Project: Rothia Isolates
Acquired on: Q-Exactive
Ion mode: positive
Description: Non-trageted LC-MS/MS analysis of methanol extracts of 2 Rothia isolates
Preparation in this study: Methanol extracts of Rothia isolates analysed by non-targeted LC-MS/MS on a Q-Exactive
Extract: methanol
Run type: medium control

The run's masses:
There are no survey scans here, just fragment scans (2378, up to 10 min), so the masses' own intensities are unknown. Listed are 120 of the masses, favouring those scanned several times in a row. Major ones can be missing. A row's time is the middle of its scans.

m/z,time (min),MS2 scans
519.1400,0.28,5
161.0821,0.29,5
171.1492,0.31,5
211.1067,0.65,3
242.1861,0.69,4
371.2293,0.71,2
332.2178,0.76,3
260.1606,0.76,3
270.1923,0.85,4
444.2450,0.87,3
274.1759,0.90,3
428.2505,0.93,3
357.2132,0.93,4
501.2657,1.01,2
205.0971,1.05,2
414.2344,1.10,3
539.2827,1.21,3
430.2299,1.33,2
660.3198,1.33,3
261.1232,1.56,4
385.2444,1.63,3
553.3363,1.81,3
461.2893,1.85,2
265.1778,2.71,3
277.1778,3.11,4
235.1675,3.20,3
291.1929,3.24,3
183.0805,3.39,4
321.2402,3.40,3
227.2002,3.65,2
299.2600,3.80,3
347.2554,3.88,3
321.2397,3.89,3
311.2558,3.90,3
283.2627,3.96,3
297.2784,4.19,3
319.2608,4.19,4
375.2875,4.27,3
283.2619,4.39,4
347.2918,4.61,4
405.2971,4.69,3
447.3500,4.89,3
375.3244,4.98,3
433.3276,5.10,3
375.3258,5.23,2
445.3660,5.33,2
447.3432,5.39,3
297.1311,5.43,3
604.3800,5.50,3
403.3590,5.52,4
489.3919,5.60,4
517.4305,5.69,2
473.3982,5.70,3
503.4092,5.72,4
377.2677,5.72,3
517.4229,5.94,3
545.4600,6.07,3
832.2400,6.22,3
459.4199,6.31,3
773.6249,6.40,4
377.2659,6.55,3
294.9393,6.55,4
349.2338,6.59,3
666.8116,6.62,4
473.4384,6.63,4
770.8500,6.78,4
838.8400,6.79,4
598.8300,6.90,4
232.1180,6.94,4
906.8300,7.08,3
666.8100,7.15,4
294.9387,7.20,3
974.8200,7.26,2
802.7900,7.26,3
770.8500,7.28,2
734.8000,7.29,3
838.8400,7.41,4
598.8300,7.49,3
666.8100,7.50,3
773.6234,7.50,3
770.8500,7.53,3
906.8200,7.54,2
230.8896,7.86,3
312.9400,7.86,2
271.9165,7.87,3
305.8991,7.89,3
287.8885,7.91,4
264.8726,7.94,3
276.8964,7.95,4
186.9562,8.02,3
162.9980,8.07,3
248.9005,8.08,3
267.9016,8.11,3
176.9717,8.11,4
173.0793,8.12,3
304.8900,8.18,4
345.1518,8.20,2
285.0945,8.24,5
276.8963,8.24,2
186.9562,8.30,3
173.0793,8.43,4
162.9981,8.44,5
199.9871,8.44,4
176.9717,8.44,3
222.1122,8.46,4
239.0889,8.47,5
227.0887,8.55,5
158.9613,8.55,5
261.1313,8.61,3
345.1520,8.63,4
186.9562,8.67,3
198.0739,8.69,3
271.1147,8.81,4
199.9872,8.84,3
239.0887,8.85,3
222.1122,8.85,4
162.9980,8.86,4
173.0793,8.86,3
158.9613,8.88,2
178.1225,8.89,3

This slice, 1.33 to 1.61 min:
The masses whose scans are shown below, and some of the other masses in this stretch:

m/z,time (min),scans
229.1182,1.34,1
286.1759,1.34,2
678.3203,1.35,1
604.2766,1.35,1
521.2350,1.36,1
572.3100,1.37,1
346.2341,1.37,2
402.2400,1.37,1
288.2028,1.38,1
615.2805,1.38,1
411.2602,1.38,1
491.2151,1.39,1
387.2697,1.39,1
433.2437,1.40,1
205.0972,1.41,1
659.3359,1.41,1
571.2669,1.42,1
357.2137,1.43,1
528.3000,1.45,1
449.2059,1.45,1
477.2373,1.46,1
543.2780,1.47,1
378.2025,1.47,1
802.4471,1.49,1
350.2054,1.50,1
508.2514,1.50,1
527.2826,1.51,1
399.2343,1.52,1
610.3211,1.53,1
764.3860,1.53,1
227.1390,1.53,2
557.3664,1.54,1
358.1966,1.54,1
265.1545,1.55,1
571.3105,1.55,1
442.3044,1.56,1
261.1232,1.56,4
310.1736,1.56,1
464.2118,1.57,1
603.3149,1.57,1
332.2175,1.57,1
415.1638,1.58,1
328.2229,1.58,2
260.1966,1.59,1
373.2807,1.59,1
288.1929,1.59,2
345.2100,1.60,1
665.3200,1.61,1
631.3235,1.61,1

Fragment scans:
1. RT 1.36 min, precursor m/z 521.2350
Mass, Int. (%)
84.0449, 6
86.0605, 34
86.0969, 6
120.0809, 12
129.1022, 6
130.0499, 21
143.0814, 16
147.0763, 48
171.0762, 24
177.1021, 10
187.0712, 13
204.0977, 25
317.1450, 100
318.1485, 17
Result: Ion C23H33N6O8+, likely [M+H]+ of C23H32N6O8; structure open. Estimated probability 0.84.
Possible structures for C23H32N6O8 [M+H]+ (probability): NCC(=O)NC(Cc1ccccc1)C(=O)N1CC(O)CC1C(=O)NCC(=O)NC(CCC(N)=O)C(=O)O (in silico), p=21%; none of these, p=79%
Fragment ions: m/z 317.1450 C12H21N4O6+; m/z 204.0977 C7H14N3O4+; m/z 187.0712 C7H11N2O4+; m/z 177.1021 C10H13N2O+; m/z 171.0762 C7H11N2O3+; m/z 147.0763 C5H11N2O3+; m/z 143.0814 C6H11N2O2+; m/z 130.0499 C5H8NO3+; m/z 129.1022 C6H13N2O+; m/z 120.0809 C8H10N+; m/z 86.0969 C5H12N+; m/z 86.0605 C4H8NO+; m/z 84.0449 C4H6NO+

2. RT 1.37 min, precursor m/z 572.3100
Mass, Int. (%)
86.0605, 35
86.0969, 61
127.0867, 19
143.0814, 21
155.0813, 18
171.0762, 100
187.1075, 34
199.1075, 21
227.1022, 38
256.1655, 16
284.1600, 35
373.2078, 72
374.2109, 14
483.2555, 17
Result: Fragments with one fitting formula: 171.0762 C7H11N2O3+, 155.0813 C7H11N2O2+, 143.0814 C6H11N2O2+, 127.0867 C6H11N2O+, 86.0969 C5H12N+, 86.0605 C4H8NO+. Often a marker: 86.0969 (leucine or isoleucine immonium); isomers are possible.

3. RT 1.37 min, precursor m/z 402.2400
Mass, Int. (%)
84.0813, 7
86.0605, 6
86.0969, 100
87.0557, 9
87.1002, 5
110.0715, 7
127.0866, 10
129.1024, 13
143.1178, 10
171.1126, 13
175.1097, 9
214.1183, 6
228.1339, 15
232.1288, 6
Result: Fragments with one fitting formula: 171.1126 C8H15N2O2+, 143.1178 C7H15N2O+, 129.1024 C6H13N2O+, 127.0866 C6H11N2O+, 110.0715 C5H8N3+, 87.0557 C3H7N2O+, 86.0969 C5H12N+, 86.0605 C4H8NO+, 84.0813 C5H10N+. Often a marker: 86.0969 (leucine or isoleucine immonium); isomers are possible.

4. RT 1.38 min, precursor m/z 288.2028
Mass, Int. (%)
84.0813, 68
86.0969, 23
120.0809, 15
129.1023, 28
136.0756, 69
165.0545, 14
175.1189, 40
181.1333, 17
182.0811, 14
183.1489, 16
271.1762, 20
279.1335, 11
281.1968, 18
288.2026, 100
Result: Tentative composition C12H26N5O3+. Estimated probability 0.57. Likely class: Carboxylic acids and derivatives.
Possible structures for C12H25N5O3 [M+H]+ (probability): LR dipeptide, CC(C)CC(N)C(=O)NC(CCCN=C(N)N)C(=O)O, p=29%; Arginylleucine, CC(C)CC(NC(=O)C(N)CCCNC(=N)N)C(=O)O, p=4%; none of these, p=67%
Fragment ions: m/z 288.2026 C12H26N5O3+ precursor; m/z 271.1762 C12H23N4O3+; m/z 183.1489 C10H19N2O+; m/z 181.1333 C10H17N2O+; m/z 175.1189 C6H15N4O2+; m/z 136.0756 C8H10NO+; m/z 129.1023 C6H13N2O+; m/z 120.0809 C8H10N+; m/z 86.0969 C5H12N+; m/z 84.0813 C5H10N+

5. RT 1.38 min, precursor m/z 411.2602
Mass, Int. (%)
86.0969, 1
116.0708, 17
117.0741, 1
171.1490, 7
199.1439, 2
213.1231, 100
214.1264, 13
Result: Likely CC(C)C(N)C(=O)NC(C(=O)N1CCCC1C(=O)N1CCCC1C(=O)O)C(C)C or a close isomer (C20H34N4O5, [M+H]+). Estimated probability 0.78. Likely class: Polypeptides.
Fragment ions: m/z 213.1231 C10H17N2O3+; m/z 171.1490 C9H19N2O+; m/z 116.0708 C5H10NO2+

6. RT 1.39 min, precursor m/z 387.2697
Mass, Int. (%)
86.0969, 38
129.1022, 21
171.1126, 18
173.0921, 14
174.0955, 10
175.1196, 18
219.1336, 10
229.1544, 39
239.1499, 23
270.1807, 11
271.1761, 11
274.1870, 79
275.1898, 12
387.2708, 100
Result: Fragments with one fitting formula: 173.0921 C7H13N2O3+, 171.1126 C8H15N2O2+, 129.1022 C6H13N2O+, 86.0969 C5H12N+. Often a marker: 86.0969 (leucine or isoleucine immonium); isomers are possible.

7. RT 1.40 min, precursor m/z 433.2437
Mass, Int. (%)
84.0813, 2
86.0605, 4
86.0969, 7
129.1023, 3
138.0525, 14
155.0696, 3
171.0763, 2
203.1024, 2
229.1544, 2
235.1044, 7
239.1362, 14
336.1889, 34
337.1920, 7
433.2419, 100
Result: Elutes with scan 5, and together they fit one molecule, C20H34N4O5, as [M+H]+ there and [M+Na]+ here. [M+Na]+ of C20H34N4O5; a weak lead is CC(C)C(N)C(=O)NC(C(=O)N1CCCC1C(=O)N1CCCC1C(=O)O)C(C)C or something close to it. Estimated probability 0.61. Likely class: Polypeptides.
Fragment ions: m/z 433.2419 C20H34N4NaO5+ precursor; m/z 336.1889 C15H27N3NaO4+; m/z 239.1362 C10H20N2NaO3+; m/z 229.1544 C11H21N2O3+; m/z 203.1024 C8H15N2O4+; m/z 171.0763 C7H11N2O3+; m/z 155.0696 C8H11O3+; m/z 138.0525 C5H9NNaO2+; m/z 129.1023 C6H13N2O+; m/z 86.0969 C5H12N+; m/z 86.0605 C4H8NO+; m/z 84.0813 C5H10N+

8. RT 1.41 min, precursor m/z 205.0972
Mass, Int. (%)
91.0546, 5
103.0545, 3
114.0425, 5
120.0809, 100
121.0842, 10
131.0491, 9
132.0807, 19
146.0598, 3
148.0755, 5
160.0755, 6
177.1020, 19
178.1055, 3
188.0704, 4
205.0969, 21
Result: [M+H]+ of C11H12N2O2; a weak lead is O=C1CNC(=O)C(Cc2ccccc2)N1 or something close to it. Estimated probability 0.57. Likely class: Carboxylic acids and derivatives.
Fragment ions: m/z 205.0969 C11H13N2O2+ precursor; m/z 177.1020 C10H13N2O+; m/z 160.0755 C10H10NO+; m/z 148.0755 C9H10NO+; m/z 132.0807 C9H10N+; m/z 131.0491 C9H7O+; m/z 120.0809 C8H10N+; m/z 91.0546 C7H7+

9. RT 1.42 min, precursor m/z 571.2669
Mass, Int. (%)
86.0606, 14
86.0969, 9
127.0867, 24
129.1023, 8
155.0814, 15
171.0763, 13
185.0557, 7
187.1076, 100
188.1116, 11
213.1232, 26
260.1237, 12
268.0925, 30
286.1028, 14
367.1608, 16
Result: Fragments with one fitting formula: 171.0763 C7H11N2O3+, 155.0814 C7H11N2O2+, 129.1023 C6H13N2O+, 127.0867 C6H11N2O+, 86.0969 C5H12N+, 86.0606 C4H8NO+.

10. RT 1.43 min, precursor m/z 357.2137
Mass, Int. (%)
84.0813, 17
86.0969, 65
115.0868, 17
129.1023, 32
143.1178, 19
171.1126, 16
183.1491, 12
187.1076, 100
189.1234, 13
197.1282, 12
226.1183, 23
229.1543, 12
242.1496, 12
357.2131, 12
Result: Ion C16H29N4O5+, likely [M+H]+ of C16H28N4O5; structure open. Estimated probability 0.85.
Fragment ions: m/z 357.2131 C16H29N4O5+ precursor; m/z 242.1496 C11H20N3O3+; m/z 229.1543 C11H21N2O3+; m/z 226.1183 C10H16N3O3+; m/z 197.1282 C10H17N2O2+; m/z 189.1234 C8H17N2O3+; m/z 187.1076 C8H15N2O3+; m/z 183.1491 C10H19N2O+; m/z 171.1126 C8H15N2O2+; m/z 143.1178 C7H15N2O+; m/z 129.1023 C6H13N2O+; m/z 115.0868 C5H11N2O+; m/z 86.0969 C5H12N+; m/z 84.0813 C5H10N+

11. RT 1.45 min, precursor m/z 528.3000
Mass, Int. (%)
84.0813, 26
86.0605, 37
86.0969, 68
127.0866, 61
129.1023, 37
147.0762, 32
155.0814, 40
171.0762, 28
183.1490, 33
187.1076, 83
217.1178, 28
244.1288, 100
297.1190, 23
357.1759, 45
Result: Fragments with one fitting formula: 171.0762 C7H11N2O3+, 155.0814 C7H11N2O2+, 147.0762 C5H11N2O3+, 129.1023 C6H13N2O+, 127.0866 C6H11N2O+, 86.0969 C5H12N+, 86.0605 C4H8NO+, 84.0813 C5H10N+. Often a marker: 86.0969 (leucine or isoleucine immonium), 84.0813 (lysine or pipecolate immonium); isomers are possible.

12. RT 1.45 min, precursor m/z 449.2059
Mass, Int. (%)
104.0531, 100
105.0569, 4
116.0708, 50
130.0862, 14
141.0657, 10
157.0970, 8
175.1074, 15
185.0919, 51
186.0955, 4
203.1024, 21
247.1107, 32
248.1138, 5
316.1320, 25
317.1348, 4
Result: [M+H]+ of C18H32N4O7S; a weak lead is CSCCC(NC(=O)C(NC(=O)C(N)C(C)O)C(C)O)C(=O)N1CCCC1C(=O)O or something close to it. Estimated probability 0.54. Likely class: Carboxylic acids and derivatives.
Fragment ions: m/z 316.1320 C13H22N3O4S+; m/z 247.1107 C10H19N2O3S+; m/z 203.1024 C8H15N2O4+; m/z 185.0919 C8H13N2O3+; m/z 175.1074 C7H15N2O3+; m/z 157.0970 C7H13N2O2+; m/z 141.0657 C6H9N2O2+; m/z 130.0862 C6H12NO2+; m/z 116.0708 C5H10NO2+; m/z 104.0531 C4H10NS+

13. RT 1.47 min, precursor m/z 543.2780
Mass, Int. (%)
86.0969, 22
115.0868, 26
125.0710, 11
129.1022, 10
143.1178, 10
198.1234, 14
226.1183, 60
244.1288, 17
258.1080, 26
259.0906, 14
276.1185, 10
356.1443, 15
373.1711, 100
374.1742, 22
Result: Ion C23H39N6O9+, likely [M+H]+ of C23H38N6O9; structure open. Estimated probability 0.95.
Possible structures for C23H38N6O9 [M+H]+ (probability): CCC(C)C(NC(=O)CN)C(=O)N1CCCC1C(=O)NC(CCC(N)=O)C(=O)NC(CCC(=O)O)C(=O)O (in silico), p=12%; CC(C)CC(NC(=O)CN)C(=O)N1CCCC1C(=O)NC(CCC(N)=O)C(=O)NC(CCC(=O)O)C(=O)O (in silico), p=9%; none of these, p=79%
Fragment ions: m/z 373.1711 C15H25N4O7+; m/z 356.1443 C15H22N3O7+; m/z 276.1185 C10H18N3O6+; m/z 258.1080 C10H16N3O5+; m/z 244.1288 C10H18N3O4+; m/z 226.1183 C10H16N3O3+; m/z 198.1234 C9H16N3O2+; m/z 143.1178 C7H15N2O+; m/z 129.1022 C6H13N2O+; m/z 125.0710 C6H9N2O+; m/z 115.0868 C5H11N2O+; m/z 86.0969 C5H12N+

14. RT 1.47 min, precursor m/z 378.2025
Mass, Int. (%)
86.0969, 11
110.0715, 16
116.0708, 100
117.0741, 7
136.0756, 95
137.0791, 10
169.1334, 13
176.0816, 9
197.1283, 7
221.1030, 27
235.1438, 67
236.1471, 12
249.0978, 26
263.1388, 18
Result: Likely Tyr-Val-Pro, CC(C)C(NC(=O)C(N)Cc1ccc(O)cc1)C(=O)N1CCCC1C(=O)O or a close isomer (C19H27N3O5, [M+H]+). Estimated probability 0.75. Likely class: Carboxylic acids and derivatives.
Fragment ions: m/z 263.1388 C14H19N2O3+; m/z 235.1438 C13H19N2O2+; m/z 197.1283 C10H17N2O2+; m/z 176.0816 C9H10N3O+; m/z 169.1334 C9H17N2O+; m/z 136.0756 C8H10NO+; m/z 116.0708 C5H10NO2+; m/z 110.0715 C5H8N3+; m/z 86.0969 C5H12N+

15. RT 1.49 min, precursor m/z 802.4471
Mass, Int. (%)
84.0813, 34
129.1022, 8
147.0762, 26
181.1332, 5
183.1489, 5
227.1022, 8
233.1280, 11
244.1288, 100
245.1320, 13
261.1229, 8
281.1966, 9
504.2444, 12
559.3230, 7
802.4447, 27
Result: [M+H]+ of C38H59N9O10; a weak lead is CC(NC(=O)C(N)CCCCN)C(=O)NC(C(=O)N1CCCC1C(=O)NC(Cc1ccc(O)cc1)C(=O)N1CCCC1C(=O)NC(CCC(N)=O)C(=O)O)C(C)C or something close to it. Estimated probability 0.56. Likely class: Carboxylic acids and derivatives.
Fragment ions: m/z 802.4447 C38H60N9O10+ precursor; m/z 504.2444 C24H34N5O7+; m/z 261.1229 C14H17N2O3+; m/z 244.1288 C10H18N3O4+; m/z 233.1280 C13H17N2O2+; m/z 227.1022 C10H15N2O4+; m/z 183.1489 C10H19N2O+; m/z 181.1332 C10H17N2O+; m/z 147.0762 C5H11N2O3+; m/z 129.1022 C6H13N2O+; m/z 84.0813 C5H10N+

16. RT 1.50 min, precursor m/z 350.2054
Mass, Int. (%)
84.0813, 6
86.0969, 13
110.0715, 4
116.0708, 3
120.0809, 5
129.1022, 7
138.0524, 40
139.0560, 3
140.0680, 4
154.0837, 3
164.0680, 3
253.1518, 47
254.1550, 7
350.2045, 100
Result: Ion C16H29N3NaO4+, likely [M+Na]+ of C16H29N3O4; structure open. Estimated probability 0.94. Likely class: Carboxylic acids and derivatives.
Possible structures for C16H29N3O4 [M+Na]+ (probability): Val-Leu-Pro, CC(C)CC(NC(=O)C(N)C(C)C)C(=O)N1CCCC1C(=O)O, p=22%; Val-Ile-Pro, CCC(C)C(NC(=O)C(N)C(C)C)C(=O)N1CCCC1C(=O)O, p=14%; none of these, p=64%
Fragment ions: m/z 350.2045 C16H29N3NaO4+ precursor; m/z 253.1518 C11H22N2NaO3+; m/z 164.0680 C7H11NNaO2+; m/z 154.0837 C6H13NNaO2+; m/z 140.0680 C5H11NNaO2+; m/z 138.0524 C5H9NNaO2+; m/z 129.1022 C6H13N2O+; m/z 120.0809 C8H10N+; m/z 116.0708 C5H10NO2+; m/z 110.0715 C5H8N3+; m/z 86.0969 C5H12N+; m/z 84.0813 C5H10N+

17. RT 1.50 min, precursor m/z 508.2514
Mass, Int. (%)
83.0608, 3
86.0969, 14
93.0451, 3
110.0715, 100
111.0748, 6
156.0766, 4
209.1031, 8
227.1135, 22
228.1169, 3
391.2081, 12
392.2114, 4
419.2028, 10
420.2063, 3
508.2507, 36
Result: Ion C22H34N7O7+, likely [M+H]+ of C22H33N7O7; structure open. Estimated probability 0.95. Likely class: Polypeptides.
Possible structures for C22H33N7O7 [M+H]+ (probability): CCC(C)C(NC(=O)CNC(=O)C1CCC(=O)N1)C(=O)NC(Cc1cnc[nH]1)C(=O)NC(C)C(=O)O (in silico), p=21%; none of these, p=79%
Fragment ions: m/z 508.2507 C22H34N7O7+ precursor; m/z 419.2028 C19H27N6O5+; m/z 391.2081 C18H27N6O4+; m/z 209.1031 C9H13N4O2+; m/z 156.0766 C6H10N3O2+; m/z 110.0715 C5H8N3+; m/z 86.0969 C5H12N+

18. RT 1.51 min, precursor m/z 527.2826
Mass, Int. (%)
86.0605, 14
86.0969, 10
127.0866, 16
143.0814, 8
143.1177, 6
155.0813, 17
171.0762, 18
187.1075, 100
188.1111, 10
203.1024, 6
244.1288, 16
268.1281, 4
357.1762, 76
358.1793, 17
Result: Ion C23H39N6O8+, likely [M+H]+ of C23H38N6O8; structure open. Estimated probability 0.96.
Possible structures for C23H38N6O8 [M+H]+ (probability): CC(C)CC(NC(=O)CN)C(=O)N1CC(O)CC1C(=O)NCC(=O)N1CCCC1C(=O)NC(C)C(=O)O (in silico), p=8%; CCC(C)C(NC(=O)CN)C(=O)N1CC(O)CC1C(=O)NCC(=O)N1CCCC1C(=O)NC(C)C(=O)O (in silico), p=4%; none of these, p=88%
Fragment ions: m/z 357.1762 C15H25N4O6+; m/z 244.1288 C10H18N3O4+; m/z 203.1024 C8H15N2O4+; m/z 187.1075 C8H15N2O3+; m/z 171.0762 C7H11N2O3+; m/z 155.0813 C7H11N2O2+; m/z 143.1177 C7H15N2O+; m/z 143.0814 C6H11N2O2+; m/z 127.0866 C6H11N2O+; m/z 86.0969 C5H12N+; m/z 86.0605 C4H8NO+

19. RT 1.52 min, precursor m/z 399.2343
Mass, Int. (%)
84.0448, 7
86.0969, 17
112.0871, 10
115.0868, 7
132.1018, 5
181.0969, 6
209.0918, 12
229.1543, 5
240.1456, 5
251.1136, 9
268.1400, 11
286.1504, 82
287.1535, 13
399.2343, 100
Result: Ion C17H31N6O5+, likely [M+H]+ of C17H30N6O5; structure open. Estimated probability 0.77.
Fragment ions: m/z 399.2343 C17H31N6O5+ precursor; m/z 286.1504 C11H20N5O4+; m/z 268.1400 C11H18N5O3+; m/z 251.1136 C11H15N4O3+; m/z 240.1456 C10H18N5O2+; m/z 229.1543 C11H21N2O3+; m/z 209.0918 C10H13N2O3+; m/z 181.0969 C9H13N2O2+; m/z 132.1018 C6H14NO2+; m/z 115.0868 C5H11N2O+; m/z 112.0871 C5H10N3+; m/z 86.0969 C5H12N+; m/z 84.0448 C4H6NO+

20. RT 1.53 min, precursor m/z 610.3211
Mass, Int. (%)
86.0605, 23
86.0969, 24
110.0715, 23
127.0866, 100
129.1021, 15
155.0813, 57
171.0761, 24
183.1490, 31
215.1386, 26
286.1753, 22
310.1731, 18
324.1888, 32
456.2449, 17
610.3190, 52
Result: Tentative composition C27H44N7O9+. Estimated probability 0.68.
Fragment ions: m/z 610.3190 C27H44N7O9+ precursor; m/z 456.2449 C20H34N5O7+; m/z 286.1753 C13H24N3O4+; m/z 215.1386 C10H19N2O3+; m/z 183.1490 C10H19N2O+; m/z 171.0761 C7H11N2O3+; m/z 155.0813 C7H11N2O2+; m/z 129.1021 C6H13N2O+; m/z 127.0866 C6H11N2O+; m/z 110.0715 C5H8N3+; m/z 86.0969 C5H12N+; m/z 86.0605 C4H8NO+

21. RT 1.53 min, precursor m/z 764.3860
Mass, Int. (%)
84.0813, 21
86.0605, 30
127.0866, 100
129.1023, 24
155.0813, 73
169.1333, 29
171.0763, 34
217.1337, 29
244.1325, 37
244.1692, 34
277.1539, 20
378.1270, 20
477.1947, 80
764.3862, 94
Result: Fragments with one fitting formula: 171.0763 C7H11N2O3+, 169.1333 C9H17N2O+, 155.0813 C7H11N2O2+, 129.1023 C6H13N2O+, 127.0866 C6H11N2O+, 86.0605 C4H8NO+, 84.0813 C5H10N+. Often a marker: 84.0813 (lysine or pipecolate immonium); isomers are possible.

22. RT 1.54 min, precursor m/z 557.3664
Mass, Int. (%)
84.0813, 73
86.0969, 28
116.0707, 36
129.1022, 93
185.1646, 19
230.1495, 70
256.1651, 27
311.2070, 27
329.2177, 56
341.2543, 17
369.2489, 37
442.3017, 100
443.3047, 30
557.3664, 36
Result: [M+H]+ of C26H48N6O7; a weak lead is CCC(C)C(NC(=O)C(NC(=O)C(CCCCN)NC(=O)C(N)C(C)O)C(C)C)C(=O)N1CCCC1C(=O)O or something close to it. Estimated probability 0.51.
Possible structures for C26H48N6O7 [M+H]+ (probability): CCC(C)C(NC(=O)C(NC(=O)C(CCCCN)NC(=O)C(N)C(C)O)C(C)C)C(=O)N1CCCC1C(=O)O, p=16%; none of these, p=84%
Fragment ions: m/z 557.3664 C26H49N6O7+ precursor; m/z 442.3017 C21H40N5O5+; m/z 369.2489 C18H33N4O4+; m/z 341.2543 C17H33N4O3+; m/z 329.2177 C15H29N4O4+; m/z 256.1651 C12H22N3O3+; m/z 230.1495 C10H20N3O3+; m/z 185.1646 C10H21N2O+; m/z 129.1022 C6H13N2O+; m/z 116.0707 C5H10NO2+; m/z 86.0969 C5H12N+; m/z 84.0813 C5H10N+

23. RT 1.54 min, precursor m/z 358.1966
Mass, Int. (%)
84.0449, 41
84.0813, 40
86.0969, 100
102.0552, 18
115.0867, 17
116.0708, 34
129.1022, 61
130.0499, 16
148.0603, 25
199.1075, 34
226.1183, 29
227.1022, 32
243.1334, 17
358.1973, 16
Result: Ion C16H28N3O6+, likely [M+H]+ of C16H27N3O6; structure open. Estimated probability 0.81. Likely class: Carboxylic acids and derivatives.
Possible structures for C16H27N3O6 [M+H]+ (probability): Leu-Glu-Pro, CC(C)CC(N)C(=O)NC(CCC(=O)O)C(=O)N1CCCC1C(=O)O, p=12%; Glu-Leu-Pro, CC(C)CC(NC(=O)C(N)CCC(=O)O)C(=O)N1CCCC1C(=O)O, p=11%; Glu-Ile-Pro, CCC(C)C(NC(=O)C(N)CCC(=O)O)C(=O)N1CCCC1C(=O)O, p=6%; Ile-Glu-Pro, CCC(C)C(N)C(=O)NC(CCC(=O)O)C(=O)N1CCCC1C(=O)O, p=5%; none of these, p=66%
Fragment ions: m/z 358.1973 C16H28N3O6+ precursor; m/z 243.1334 C11H19N2O4+; m/z 227.1022 C10H15N2O4+; m/z 226.1183 C10H16N3O3+; m/z 199.1075 C9H15N2O3+; m/z 148.0603 C5H10NO4+; m/z 130.0499 C5H8NO3+; m/z 129.1022 C6H13N2O+; m/z 116.0708 C5H10NO2+; m/z 115.0867 C5H11N2O+; m/z 102.0552 C4H8NO2+; m/z 86.0969 C5H12N+; m/z 84.0813 C5H10N+; m/z 84.0449 C4H6NO+

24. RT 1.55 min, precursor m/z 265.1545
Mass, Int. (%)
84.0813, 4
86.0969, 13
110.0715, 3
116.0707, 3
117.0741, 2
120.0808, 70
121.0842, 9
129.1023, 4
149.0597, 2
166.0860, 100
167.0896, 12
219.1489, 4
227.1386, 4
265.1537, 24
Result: Ion formula C14H21N2O3+; adduct and structure open. Estimated probability 1.00. Likely class: Carboxylic acids and derivatives.
Fragment ions: m/z 265.1537 C14H21N2O3+ precursor; m/z 219.1489 C13H19N2O+; m/z 166.0860 C9H12NO2+; m/z 129.1023 C6H13N2O+; m/z 120.0808 C8H10N+; m/z 86.0969 C5H12N+

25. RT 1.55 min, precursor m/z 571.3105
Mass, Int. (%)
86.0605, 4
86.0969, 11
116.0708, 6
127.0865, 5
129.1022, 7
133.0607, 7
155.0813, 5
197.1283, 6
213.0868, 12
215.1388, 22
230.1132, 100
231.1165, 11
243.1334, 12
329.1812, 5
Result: Tentative composition C25H43N6O9+. Estimated probability 0.57.
Possible structures for C25H42N6O9 [M+H]+ (probability): CCC(C)C(NC(=O)C(N)CCC(=O)O)C(=O)NC(C(=O)N1CCCC1C(=O)NC(CC(N)=O)C(=O)O)C(C)C, p=29%; none of these, p=71%
Fragment ions: m/z 243.1334 C11H19N2O4+; m/z 230.1132 C9H16N3O4+; m/z 215.1388 C10H19N2O3+; m/z 213.0868 C9H13N2O4+; m/z 197.1283 C10H17N2O2+; m/z 155.0813 C7H11N2O2+; m/z 133.0607 C4H9N2O3+; m/z 129.1022 C6H13N2O+; m/z 127.0865 C6H11N2O+; m/z 116.0708 C5H10NO2+; m/z 86.0969 C5H12N+; m/z 86.0605 C4H8NO+

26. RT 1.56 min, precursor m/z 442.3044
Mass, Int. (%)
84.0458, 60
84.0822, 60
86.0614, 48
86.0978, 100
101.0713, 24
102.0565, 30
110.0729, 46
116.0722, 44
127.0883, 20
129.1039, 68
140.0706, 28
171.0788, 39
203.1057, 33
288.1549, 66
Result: Fragments with one fitting formula: 140.0706 C7H10NO2+, 101.0713 C4H9N2O+.

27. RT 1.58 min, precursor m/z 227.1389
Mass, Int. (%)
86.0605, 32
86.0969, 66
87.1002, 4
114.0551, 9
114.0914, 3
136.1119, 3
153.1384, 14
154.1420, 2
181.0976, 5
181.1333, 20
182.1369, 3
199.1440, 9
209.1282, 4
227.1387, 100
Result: Ion C11H19N2O3+, likely [M+H]+ of C11H18N2O3; structure open. Estimated probability 0.97. Likely class: Carboxylic acids and derivatives.
Possible structures for C11H18N2O3 [M+H]+ (probability): CC(C)CC1NC(=O)C2C(O)CCN2C1=O, p=27%; cyclo(L-Leu-L-4-Hyp), CC(C)CC1NC(=O)C2CC(O)CN2C1=O, p=12%; cyclo(2-Hydroxy-Pro-Leu), CC(C)CC1NC(=O)C2(O)CCCN2C1=O, p=9%; CCC(C)C1NC(=O)C2C(O)CCN2C1=O, p=6%; CC(C)CC1N=C(O)C2CCC(O)N2C1=O, p=6%; none of these, p=40%
Fragment ions: m/z 227.1387 C11H19N2O3+ precursor; m/z 209.1282 C11H17N2O2+; m/z 199.1440 C10H19N2O2+; m/z 181.1333 C10H17N2O+; m/z 181.0976 C9H13N2O2+; m/z 153.1384 C9H17N2+; m/z 136.1119 C9H14N+; m/z 114.0551 C5H8NO2+; m/z 86.0969 C5H12N+; m/z 86.0605 C4H8NO+

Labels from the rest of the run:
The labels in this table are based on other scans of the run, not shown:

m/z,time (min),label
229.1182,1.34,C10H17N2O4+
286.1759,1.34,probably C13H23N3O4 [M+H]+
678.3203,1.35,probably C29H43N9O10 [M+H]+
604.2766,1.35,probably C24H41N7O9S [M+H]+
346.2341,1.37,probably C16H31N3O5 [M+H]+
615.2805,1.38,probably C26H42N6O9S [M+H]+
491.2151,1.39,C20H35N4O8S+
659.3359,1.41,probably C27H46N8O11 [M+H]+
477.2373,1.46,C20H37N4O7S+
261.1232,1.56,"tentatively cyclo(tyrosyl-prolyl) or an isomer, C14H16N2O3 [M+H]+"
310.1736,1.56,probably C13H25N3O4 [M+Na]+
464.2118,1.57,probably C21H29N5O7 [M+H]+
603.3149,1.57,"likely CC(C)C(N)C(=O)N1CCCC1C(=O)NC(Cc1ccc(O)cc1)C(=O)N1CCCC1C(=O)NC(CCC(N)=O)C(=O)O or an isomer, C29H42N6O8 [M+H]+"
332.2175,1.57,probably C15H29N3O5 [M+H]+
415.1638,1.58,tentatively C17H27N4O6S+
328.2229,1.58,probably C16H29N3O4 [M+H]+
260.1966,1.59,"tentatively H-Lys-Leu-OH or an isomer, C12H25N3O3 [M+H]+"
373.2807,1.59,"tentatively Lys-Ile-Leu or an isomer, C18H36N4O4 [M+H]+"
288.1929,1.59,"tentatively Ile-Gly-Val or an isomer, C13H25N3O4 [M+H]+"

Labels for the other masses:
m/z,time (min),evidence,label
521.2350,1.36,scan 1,probably C23H32N6O8 [M+H]+
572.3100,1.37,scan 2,unknown
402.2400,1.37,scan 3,unknown
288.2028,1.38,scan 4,tentatively C12H26N5O3+
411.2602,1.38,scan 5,"likely CC(C)C(N)C(=O)NC(C(=O)N1CCCC1C(=O)N1CCCC1C(=O)O)C(C)C or an isomer, C20H34N4O5 [M+H]+"
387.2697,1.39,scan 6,unknown
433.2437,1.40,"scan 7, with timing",probably [M+Na]+ of the molecule that gives 411.2602 (C20H34N4O5)
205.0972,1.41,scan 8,"tentatively O=C1CNC(=O)C(Cc2ccccc2)N1 or an isomer, C11H12N2O2 [M+H]+"
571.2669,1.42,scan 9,unknown
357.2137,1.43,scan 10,probably C16H28N4O5 [M+H]+
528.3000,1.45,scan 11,unknown
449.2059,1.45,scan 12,"tentatively CSCCC(NC(=O)C(NC(=O)C(N)C(C)O)C(C)O)C(=O)N1CCCC1C(=O)O or an isomer, C18H32N4O7S [M+H]+"
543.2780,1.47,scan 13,probably C23H38N6O9 [M+H]+
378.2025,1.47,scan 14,"likely Tyr-Val-Pro or an isomer, C19H27N3O5 [M+H]+"
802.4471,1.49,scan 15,"tentatively CC(NC(=O)C(N)CCCCN)C(=O)NC(C(=O)N1CCCC1C(=O)NC(Cc1ccc(O)cc1)C(=O)N1CCCC1C(=O)NC(CCC(N)=O)C(=O)O)C(C)C or an isomer, C38H59N9O10 [M+H]+"
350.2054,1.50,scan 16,probably C16H29N3O4 [M+Na]+
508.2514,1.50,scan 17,probably C22H33N7O7 [M+H]+
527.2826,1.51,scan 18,probably C23H38N6O8 [M+H]+
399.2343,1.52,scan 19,probably C17H30N6O5 [M+H]+
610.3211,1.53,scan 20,tentatively C27H44N7O9+
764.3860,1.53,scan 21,unknown
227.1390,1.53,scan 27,probably C11H18N2O3 [M+H]+
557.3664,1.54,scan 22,"tentatively CCC(C)C(NC(=O)C(NC(=O)C(CCCCN)NC(=O)C(N)C(C)O)C(C)C)C(=O)N1CCCC1C(=O)O or an isomer, C26H48N6O7 [M+H]+"
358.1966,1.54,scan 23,probably C16H27N3O6 [M+H]+
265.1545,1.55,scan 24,C14H21N2O3+
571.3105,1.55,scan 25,tentatively C25H43N6O9+
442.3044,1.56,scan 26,unknown
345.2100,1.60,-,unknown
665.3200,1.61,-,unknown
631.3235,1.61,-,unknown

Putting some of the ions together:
- At 1.38 min, 2 masses probably come from one molecule, likely CC(C)C(N)C(=O)NC(C(=O)N1CCCC1C(=O)N1CCCC1C(=O)O)C(C)C or an isomer (C20H34N4O5): 411.2602 [M+H]+ and 433.2437 [M+Na]+.